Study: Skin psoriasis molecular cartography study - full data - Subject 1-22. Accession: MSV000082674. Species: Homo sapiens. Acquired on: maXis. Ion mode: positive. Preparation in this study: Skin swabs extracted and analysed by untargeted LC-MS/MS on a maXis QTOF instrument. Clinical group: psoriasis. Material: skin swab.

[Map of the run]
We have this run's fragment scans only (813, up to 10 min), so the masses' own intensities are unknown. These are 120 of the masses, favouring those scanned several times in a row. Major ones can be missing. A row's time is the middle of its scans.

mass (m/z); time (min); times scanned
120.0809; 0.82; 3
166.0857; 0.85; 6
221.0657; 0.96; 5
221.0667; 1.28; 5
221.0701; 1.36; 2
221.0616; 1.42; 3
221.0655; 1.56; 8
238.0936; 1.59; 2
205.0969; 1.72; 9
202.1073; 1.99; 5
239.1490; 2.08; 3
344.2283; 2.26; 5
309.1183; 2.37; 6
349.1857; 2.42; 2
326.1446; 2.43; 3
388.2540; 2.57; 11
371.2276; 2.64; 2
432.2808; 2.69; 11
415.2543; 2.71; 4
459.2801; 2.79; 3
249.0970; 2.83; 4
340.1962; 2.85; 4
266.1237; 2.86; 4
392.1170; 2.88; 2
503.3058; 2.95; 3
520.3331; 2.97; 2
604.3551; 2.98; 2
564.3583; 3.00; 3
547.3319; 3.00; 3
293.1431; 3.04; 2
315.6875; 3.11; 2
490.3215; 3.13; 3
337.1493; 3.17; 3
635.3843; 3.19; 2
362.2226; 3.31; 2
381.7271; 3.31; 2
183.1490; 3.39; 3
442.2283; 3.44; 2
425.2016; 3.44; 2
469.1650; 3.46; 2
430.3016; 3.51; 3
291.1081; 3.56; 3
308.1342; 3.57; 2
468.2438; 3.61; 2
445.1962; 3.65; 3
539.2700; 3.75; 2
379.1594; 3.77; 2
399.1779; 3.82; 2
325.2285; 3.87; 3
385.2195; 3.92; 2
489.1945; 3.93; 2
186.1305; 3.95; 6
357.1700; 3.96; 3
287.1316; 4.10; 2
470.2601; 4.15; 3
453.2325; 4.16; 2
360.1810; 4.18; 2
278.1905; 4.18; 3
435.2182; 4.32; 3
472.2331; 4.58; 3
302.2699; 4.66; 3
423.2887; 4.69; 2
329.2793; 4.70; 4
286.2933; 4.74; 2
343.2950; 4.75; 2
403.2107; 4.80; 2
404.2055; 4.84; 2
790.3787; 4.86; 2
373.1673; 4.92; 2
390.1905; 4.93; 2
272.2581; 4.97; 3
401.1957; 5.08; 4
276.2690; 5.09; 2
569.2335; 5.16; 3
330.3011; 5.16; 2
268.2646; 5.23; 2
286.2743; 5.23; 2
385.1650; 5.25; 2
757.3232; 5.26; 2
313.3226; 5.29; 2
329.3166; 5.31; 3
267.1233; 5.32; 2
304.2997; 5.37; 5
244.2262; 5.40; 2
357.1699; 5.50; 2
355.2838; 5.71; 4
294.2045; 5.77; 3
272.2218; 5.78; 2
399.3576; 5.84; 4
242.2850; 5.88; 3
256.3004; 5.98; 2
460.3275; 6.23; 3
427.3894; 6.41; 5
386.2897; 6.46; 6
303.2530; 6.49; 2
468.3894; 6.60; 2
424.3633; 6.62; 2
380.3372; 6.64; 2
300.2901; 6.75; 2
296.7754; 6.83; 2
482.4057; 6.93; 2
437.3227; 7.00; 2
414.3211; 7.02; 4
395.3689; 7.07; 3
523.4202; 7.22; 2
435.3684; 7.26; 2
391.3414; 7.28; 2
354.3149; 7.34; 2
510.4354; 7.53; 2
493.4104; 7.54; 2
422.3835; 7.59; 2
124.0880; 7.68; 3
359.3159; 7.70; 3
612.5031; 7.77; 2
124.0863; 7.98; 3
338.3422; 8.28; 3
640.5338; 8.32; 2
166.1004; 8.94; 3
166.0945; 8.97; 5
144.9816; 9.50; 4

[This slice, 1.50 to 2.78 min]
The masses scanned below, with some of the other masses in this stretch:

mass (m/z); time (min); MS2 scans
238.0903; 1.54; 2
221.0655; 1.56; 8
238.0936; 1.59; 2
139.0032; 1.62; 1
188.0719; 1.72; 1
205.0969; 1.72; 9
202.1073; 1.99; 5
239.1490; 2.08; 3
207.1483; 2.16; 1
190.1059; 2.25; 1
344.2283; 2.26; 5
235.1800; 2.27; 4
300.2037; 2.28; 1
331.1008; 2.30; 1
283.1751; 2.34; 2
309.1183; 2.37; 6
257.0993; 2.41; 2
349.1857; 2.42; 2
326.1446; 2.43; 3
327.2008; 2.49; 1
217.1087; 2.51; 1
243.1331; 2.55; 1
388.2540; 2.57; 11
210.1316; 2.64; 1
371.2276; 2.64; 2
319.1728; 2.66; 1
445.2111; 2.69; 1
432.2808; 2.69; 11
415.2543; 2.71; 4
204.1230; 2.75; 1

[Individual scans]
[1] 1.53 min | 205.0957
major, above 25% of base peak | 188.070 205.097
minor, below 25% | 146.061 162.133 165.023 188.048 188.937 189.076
[M+H]+ of C11H12N2O2, probably Tryptophan, NC(Cc1c[nH]c2ccccc12)C(=O)O. (p = 0.80).
Ranked candidates for C11H12N2O2 [M+H]+: 0.80 Tryptophan, NC(Cc1c[nH]c2ccccc12)C(=O)O | 0.20 not listed
Fragment ions: 146.061: C9H8NO+ | 188.070: C11H10NO2+ | 205.097: precursor

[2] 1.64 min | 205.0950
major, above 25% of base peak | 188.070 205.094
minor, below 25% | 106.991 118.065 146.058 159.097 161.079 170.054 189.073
Best ion formula, uncertain: C9H14N2NaO2+. This ion alone may not settle the call.

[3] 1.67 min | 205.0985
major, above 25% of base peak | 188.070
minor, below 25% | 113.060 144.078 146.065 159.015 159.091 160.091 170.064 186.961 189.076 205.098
[M+H]+ of C11H12N2O2; best candidate, uncertain: Tryptophan, NC(Cc1c[nH]c2ccccc12)C(=O)O. A better scan would help confirm this. (p = 0.53).
Ranked candidates for C11H12N2O2 [M+H]+: 0.53 Tryptophan, NC(Cc1c[nH]c2ccccc12)C(=O)O | 0.47 not listed
Fragment ions: 159.091: C10H11N2+ | 188.070: C11H10NO2+ | 205.098: precursor

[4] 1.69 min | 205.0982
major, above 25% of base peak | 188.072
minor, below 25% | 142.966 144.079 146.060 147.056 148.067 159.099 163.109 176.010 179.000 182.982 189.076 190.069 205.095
Tentatively Tryptophan, NC(Cc1c[nH]c2ccccc12)C(=O)O or a related isomer (C11H12N2O2, [M+H]+). A better scan would help confirm this. (p = 0.68).
Ranked candidates for C11H12N2O2 [M+H]+: 0.41 Tryptophan, NC(Cc1c[nH]c2ccccc12)C(=O)O | 0.59 not listed
Fragment ions: 146.060: C9H8NO+ | 147.056: C8H7N2O+ | 188.072: C11H10NO2+ | 205.095: precursor

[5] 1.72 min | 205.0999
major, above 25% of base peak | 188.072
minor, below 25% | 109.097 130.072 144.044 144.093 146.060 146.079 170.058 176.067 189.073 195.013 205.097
C11H13N2O2+; most likely C11H12N2O2 as [M+H]+. No structure assigned. (p = 0.84).
Ranked candidates for C11H12N2O2 [M+H]+: 0.20 2-(1H-indol-3-ylmethylamino)acetic acid, O=C(O)CNCc1c[nH]c2ccccc12 | 0.04 Tryptophan, NC(Cc1c[nH]c2ccccc12)C(=O)O | 0.76 not listed
Fragment ions: 144.044: C9H6NO+ | 146.060: C9H8NO+ | 188.072: C11H10NO2+ | 205.097: precursor

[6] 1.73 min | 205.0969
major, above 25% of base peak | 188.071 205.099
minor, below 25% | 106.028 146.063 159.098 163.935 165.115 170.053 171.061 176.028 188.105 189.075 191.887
C11H13N2O2+; most likely C11H12N2O2 as [M+H]+. No structure assigned. A better scan would help confirm this. (p = 0.75).
Ranked candidates for C11H12N2O2 [M+H]+: 0.12 2-(1H-indol-3-ylmethylamino)acetic acid, O=C(O)CNCc1c[nH]c2ccccc12 | 0.06 Tryptophan, NC(Cc1c[nH]c2ccccc12)C(=O)O | 0.82 not listed
Fragment ions: 188.071: C11H10NO2+ | 205.099: precursor

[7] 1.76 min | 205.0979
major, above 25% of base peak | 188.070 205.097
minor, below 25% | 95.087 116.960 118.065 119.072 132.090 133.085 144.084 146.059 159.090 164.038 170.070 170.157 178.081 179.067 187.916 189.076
C11H13N2O2+; most likely C11H12N2O2 as [M+H]+. No structure assigned. A better scan would help confirm this. (p = 0.92).
Ranked candidates for C11H12N2O2 [M+H]+: 0.37 Tryptophan, NC(Cc1c[nH]c2ccccc12)C(=O)O | 0.18 2-(1H-indol-3-ylmethylamino)acetic acid, O=C(O)CNCc1c[nH]c2ccccc12 | 0.45 not listed
Fragment ions: 188.070: C11H10NO2+ | 205.097: precursor

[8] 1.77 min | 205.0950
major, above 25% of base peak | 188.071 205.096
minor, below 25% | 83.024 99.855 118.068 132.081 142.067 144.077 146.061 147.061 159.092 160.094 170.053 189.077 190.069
[M+H]+ of C11H12N2O2, probably Tryptophan, NC(Cc1c[nH]c2ccccc12)C(=O)O. (p = 0.77).
Ranked candidates for C11H12N2O2 [M+H]+: 0.77 Tryptophan, NC(Cc1c[nH]c2ccccc12)C(=O)O | 0.23 not listed
Fragment ions: 146.061: C9H8NO+ | 188.071: C11H10NO2+ | 205.096: precursor

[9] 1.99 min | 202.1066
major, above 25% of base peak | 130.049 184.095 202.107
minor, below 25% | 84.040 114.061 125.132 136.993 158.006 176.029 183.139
The ion is C9H16NO4+. A better scan would help confirm this.

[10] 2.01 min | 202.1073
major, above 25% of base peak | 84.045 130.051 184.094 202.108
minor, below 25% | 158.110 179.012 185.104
The ion is C9H16NO4+. (p = 0.98).
Ranked candidates for C9H15NO4 [M+H]+: 0.05 CC(C)(CO)N1CC(C(=O)O)CC1=O | 0.04 (3'-hydroxybutan-20-yl)5-oxopyrrolidine-2-carboxylate, CC(O)C(C)OC(=O)C1CCC(=O)N1 | 0.04 1-(1-hydroxybutan-2-yl)-5-oxopyrrolidine-3-carboxylic acid, CCC(CO)N1CC(C(=O)O)CC1=O | 0.87 not listed
Fragment ions: 84.045: C4H6NO+ | 130.051: C5H8NO3+ | 202.108: precursor

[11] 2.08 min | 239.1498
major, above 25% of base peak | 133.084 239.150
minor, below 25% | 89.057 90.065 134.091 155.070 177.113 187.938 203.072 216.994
Best ion formula, uncertain: C10H23O6+.

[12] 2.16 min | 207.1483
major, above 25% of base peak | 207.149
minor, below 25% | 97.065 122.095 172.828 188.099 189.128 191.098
Best ion formula, uncertain: C12H19N2O+. A better scan would help confirm this.

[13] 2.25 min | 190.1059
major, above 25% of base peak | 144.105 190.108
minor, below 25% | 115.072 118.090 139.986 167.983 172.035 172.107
The ion is C8H16NO4+. A better scan would help confirm this. Much of the strong signal is not assigned to this ion.

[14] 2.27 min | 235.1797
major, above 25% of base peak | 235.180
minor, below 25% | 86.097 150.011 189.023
C14H23N2O+; most likely C14H22N2O as [M+H]+. No structure assigned. (p = 0.92).
Fragment ions: 86.097: C5H12N+ | 235.180: precursor

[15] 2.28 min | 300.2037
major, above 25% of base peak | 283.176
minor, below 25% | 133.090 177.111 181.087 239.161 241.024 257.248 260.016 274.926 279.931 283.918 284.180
No confident match or formula.

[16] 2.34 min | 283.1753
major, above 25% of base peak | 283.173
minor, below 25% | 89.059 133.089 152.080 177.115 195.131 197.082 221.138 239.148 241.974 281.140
The ion is C12H27O7+.

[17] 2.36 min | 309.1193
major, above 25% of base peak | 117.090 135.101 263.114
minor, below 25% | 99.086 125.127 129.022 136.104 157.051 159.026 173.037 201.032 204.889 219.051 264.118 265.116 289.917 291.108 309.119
Neutral losses: H2O to 291.108, CH2O2 to 263.114. Candidate ion formulas, none certain: C13H17N4O5+ 0.51. If right, neutral C13H16N4O5, [M+H]+. If C13H17N4O5+: fragment formulas: 291.108 C13H15N4O4+, 263.114 C12H15N4O3+, 219.051 C9H7N4O3+.

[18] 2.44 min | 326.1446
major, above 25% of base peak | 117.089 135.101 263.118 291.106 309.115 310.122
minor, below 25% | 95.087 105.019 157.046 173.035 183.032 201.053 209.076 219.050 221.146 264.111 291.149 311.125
Small ions: 135.101 C6H15O3+, 105.019 C3H5O4+.

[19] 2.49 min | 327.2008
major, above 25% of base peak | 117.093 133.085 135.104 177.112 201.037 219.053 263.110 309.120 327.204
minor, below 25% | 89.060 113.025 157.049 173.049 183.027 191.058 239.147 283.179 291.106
The ion is C14H31O8+. A better scan would help confirm this. Much of the strong signal is not assigned to this ion.

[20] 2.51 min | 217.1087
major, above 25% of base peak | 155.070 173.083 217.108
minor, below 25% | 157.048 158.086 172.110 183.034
Best ion formula, uncertain: C10H17O5+. A better scan would help confirm this.

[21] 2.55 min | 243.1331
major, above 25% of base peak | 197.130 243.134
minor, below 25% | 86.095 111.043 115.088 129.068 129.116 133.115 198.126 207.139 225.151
C11H19N2O4+; most likely C11H18N2O4 as [M+H]+. No structure assigned. (p = 0.95). Class: Carboxylic acids and derivatives.
Ranked candidates for C11H18N2O4 [M+H]+: 0.46 Pyroglutamylleucine, CC(C)CC(NC(=O)C1CCC(=O)N1)C(=O)O | 0.29 PyroglutamylIsoleucine, CCC(C)C(NC(=O)C1CCC(=O)N1)C(=O)O | 0.25 not listed
Fragment ions: 111.043: C6H7O2+ | 197.130: C10H17N2O2+ | 243.134: precursor

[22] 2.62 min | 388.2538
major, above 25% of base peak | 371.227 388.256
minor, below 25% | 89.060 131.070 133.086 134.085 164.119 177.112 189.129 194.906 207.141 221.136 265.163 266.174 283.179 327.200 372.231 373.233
[M+NH4]+ of C16H34O9, probably Octaethylene glycol, OCCOCCOCCOCCOCCOCCOCCOCCO. (p = 0.89).
Ranked candidates for C16H34O9 [M+NH4]+: 0.89 Octaethylene glycol, OCCOCCOCCOCCOCCOCCOCCOCCO | 0.11 not listed
Fragment ions: 89.060: C4H9O2+ | 133.086: C6H13O3+ | 177.112: C8H17O4+ | 371.227: C16H35O9+ | 388.256: precursor

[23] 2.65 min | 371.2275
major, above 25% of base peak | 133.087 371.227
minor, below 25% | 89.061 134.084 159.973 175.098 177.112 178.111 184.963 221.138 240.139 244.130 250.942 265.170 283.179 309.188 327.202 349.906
Appears at about the same time as scan 22, and the two masses fit one molecule, C16H34O9, as [M+NH4]+ there and [M+H]+ here. That would make the ion C16H35O9+.
Fragment ions: 89.061: C4H9O2+ | 133.087: C6H13O3+ | 177.112: C8H17O4+ | 221.138: C10H21O5+ | 327.202: C14H31O8+ | 371.227: precursor

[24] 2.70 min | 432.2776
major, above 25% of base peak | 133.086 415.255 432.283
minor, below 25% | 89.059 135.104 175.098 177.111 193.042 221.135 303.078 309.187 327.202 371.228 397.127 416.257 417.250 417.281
[M+NH4]+ of C18H38O10, probably Nonaethylene glycol, OCCOCCOCCOCCOCCOCCOCCOCCOCCO. (p = 0.87).
Ranked candidates for C18H38O10 [M+NH4]+: 0.87 Nonaethylene glycol, OCCOCCOCCOCCOCCOCCOCCOCCOCCO | 0.13 not listed
Fragment ions: 89.059: C4H9O2+ | 133.086: C6H13O3+ | 177.111: C8H17O4+ | 415.255: C18H39O10+ | 432.283: precursor

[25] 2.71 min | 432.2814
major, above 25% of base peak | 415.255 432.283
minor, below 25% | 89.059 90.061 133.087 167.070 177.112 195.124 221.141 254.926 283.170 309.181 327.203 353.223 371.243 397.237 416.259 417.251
[M+NH4]+ of C18H38O10, probably Nonaethylene glycol, OCCOCCOCCOCCOCCOCCOCCOCCOCCO. (p = 0.85).
Ranked candidates for C18H38O10 [M+NH4]+: 0.85 Nonaethylene glycol, OCCOCCOCCOCCOCCOCCOCCOCCOCCO | 0.15 not listed
Fragment ions: 89.059: C4H9O2+ | 133.087: C6H13O3+ | 177.112: C8H17O4+ | 415.255: C18H39O10+ | 432.283: precursor

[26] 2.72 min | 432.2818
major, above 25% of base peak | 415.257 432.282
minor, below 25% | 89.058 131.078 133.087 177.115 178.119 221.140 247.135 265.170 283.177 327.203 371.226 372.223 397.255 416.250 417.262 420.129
[M+NH4]+ of C18H38O10, probably Nonaethylene glycol, OCCOCCOCCOCCOCCOCCOCCOCCOCCO. (p = 0.86). Class: Organooxygen compounds.
Ranked candidates for C18H38O10 [M+NH4]+: 0.86 Nonaethylene glycol, OCCOCCOCCOCCOCCOCCOCCOCCOCCO | 0.14 not listed
Fragment ions: 133.087: C6H13O3+ | 177.115: C11H15NO+• | 327.203: C14H31O8+ | 371.226: C16H35O9+ | 415.257: C18H39O10+ | 416.250: C17H38NO10+ | 432.282: precursor

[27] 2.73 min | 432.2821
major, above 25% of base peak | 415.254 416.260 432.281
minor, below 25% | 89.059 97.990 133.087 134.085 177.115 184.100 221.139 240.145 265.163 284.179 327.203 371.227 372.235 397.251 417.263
[M+NH4]+ of C18H38O10, probably Nonaethylene glycol, OCCOCCOCCOCCOCCOCCOCCOCCOCCO. (p = 0.86). Class: Organooxygen compounds.
Ranked candidates for C18H38O10 [M+NH4]+: 0.86 Nonaethylene glycol, OCCOCCOCCOCCOCCOCCOCCOCCOCCO | 0.14 not listed
Fragment ions: 89.059: C4H9O2+ | 133.087: C6H13O3+ | 327.203: C14H31O8+ | 415.254: C18H39O10+ | 432.281: precursor

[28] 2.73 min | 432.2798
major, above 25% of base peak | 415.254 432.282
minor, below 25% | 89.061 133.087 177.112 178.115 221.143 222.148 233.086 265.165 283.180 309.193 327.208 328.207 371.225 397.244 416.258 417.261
[M+NH4]+ of C18H38O10, probably Nonaethylene glycol, OCCOCCOCCOCCOCCOCCOCCOCCOCCO. (p = 0.87).
Ranked candidates for C18H38O10 [M+NH4]+: 0.87 Nonaethylene glycol, OCCOCCOCCOCCOCCOCCOCCOCCOCCO | 0.13 not listed
Fragment ions: 89.061: C4H9O2+ | 133.087: C6H13O3+ | 177.112: C8H17O4+ | 415.254: C18H39O10+ | 432.282: precursor

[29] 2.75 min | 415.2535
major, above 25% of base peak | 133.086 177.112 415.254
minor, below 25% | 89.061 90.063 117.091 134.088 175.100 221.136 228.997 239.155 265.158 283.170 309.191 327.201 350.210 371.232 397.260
Appears at about the same time as scan 24, and the two masses fit one molecule, C18H38O10, as [M+NH4]+ there and [M+H]+ here. [M+H]+ of C18H38O10, probably Nonaethylene glycol, OCCOCCOCCOCCOCCOCCOCCOCCOCCO. A better scan would help confirm this. (p = 0.72).
Ranked candidates for C18H38O10 [M+H]+: 0.72 Nonaethylene glycol, OCCOCCOCCOCCOCCOCCOCCOCCOCCO | 0.06 OCCOCCOCCOCC(COCCO)COCCOCCOCCO | 0.04 OCCOCCOCCOCCOCCOCC(O)CCC(CO)(CO)CO | 0.18 not listed
Fragment ions: 89.061: C4H9O2+ | 117.091: C6H13O2+ | 133.086: C6H13O3+ | 177.112: C8H17O4+ | 309.191: C14H29O7+ | 327.201: C14H31O8+ | 415.254: precursor

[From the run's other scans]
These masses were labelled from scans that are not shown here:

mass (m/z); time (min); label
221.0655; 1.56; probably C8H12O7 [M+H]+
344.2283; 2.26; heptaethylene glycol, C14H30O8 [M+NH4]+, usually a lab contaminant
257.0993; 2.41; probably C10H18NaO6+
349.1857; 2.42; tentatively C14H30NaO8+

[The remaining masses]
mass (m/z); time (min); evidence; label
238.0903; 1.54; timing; probably [M+NH4]+ of the molecule that gives 221.0655 (C8H12O7)
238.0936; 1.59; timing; probably [M+NH4]+ of the molecule that gives 221.0655 (C8H12O7)
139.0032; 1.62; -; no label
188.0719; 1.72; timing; probably [M+H-NH3]+ of the molecule that gives 205.0969 (likely Tryptophan)
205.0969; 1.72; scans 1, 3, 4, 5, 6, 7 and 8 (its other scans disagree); likely Tryptophan, C11H12N2O2 [M+H]+
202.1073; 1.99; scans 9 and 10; probably C9H16NO4+
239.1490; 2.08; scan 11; tentatively C10H23O6+, in a PEG-type series, so probably a contaminant
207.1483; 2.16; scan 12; tentatively C12H19N2O+
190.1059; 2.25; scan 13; probably C8H16NO4+ (the spectrum may be mixed)
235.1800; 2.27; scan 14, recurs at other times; probably C14H22N2O [M+H]+ (perhaps background, or a peak's tail)
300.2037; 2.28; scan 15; no label
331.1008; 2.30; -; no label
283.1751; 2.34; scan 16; probably C12H27O7+, in a PEG-type series, so probably a contaminant
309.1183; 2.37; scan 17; no label
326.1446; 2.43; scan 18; no label
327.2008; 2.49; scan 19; probably C14H31O8+ (the spectrum may be mixed), in a PEG-type series, so probably a contaminant
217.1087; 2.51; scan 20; tentatively C10H17O5+
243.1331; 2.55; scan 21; probably C11H18N2O4 [M+H]+
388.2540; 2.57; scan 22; likely Octaethylene glycol, C16H34O9 [M+NH4]+, usually a lab contaminant
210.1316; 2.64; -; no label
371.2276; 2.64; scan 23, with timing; probably [M+H]+ of the molecule that gives 388.2540 (likely Octaethylene glycol), usually a lab contaminant
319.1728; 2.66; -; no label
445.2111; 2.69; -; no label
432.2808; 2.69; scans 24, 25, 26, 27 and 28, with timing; probably [M+NH4]+ of the molecule that gives 415.2543 (likely Nonaethylene glycol), usually a lab contaminant
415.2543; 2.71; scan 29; likely Nonaethylene glycol, C18H38O10 [M+H]+, usually a lab contaminant
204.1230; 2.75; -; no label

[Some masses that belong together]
- At 1.56 min, 3 masses probably come from one molecule, C8H12O7: 221.0655 [M+H]+, 238.0903 [M+NH4]+ and 238.0936 [M+NH4]+.
- At 1.72 min, 2 masses probably come from one molecule, likely Tryptophan (C11H12N2O2): 205.0969 [M+H]+ and 188.0719 [M+H-NH3]+.
- At 2.57 min, 2 masses probably come from one molecule, likely Octaethylene glycol (C16H34O9), usually a lab contaminant: 388.2540 [M+NH4]+ and 371.2276 [M+H]+.
- At 2.71 min, 2 masses probably come from one molecule, likely Nonaethylene glycol (C18H38O10), usually a lab contaminant: 415.2543 [M+H]+ and 432.2808 [M+NH4]+.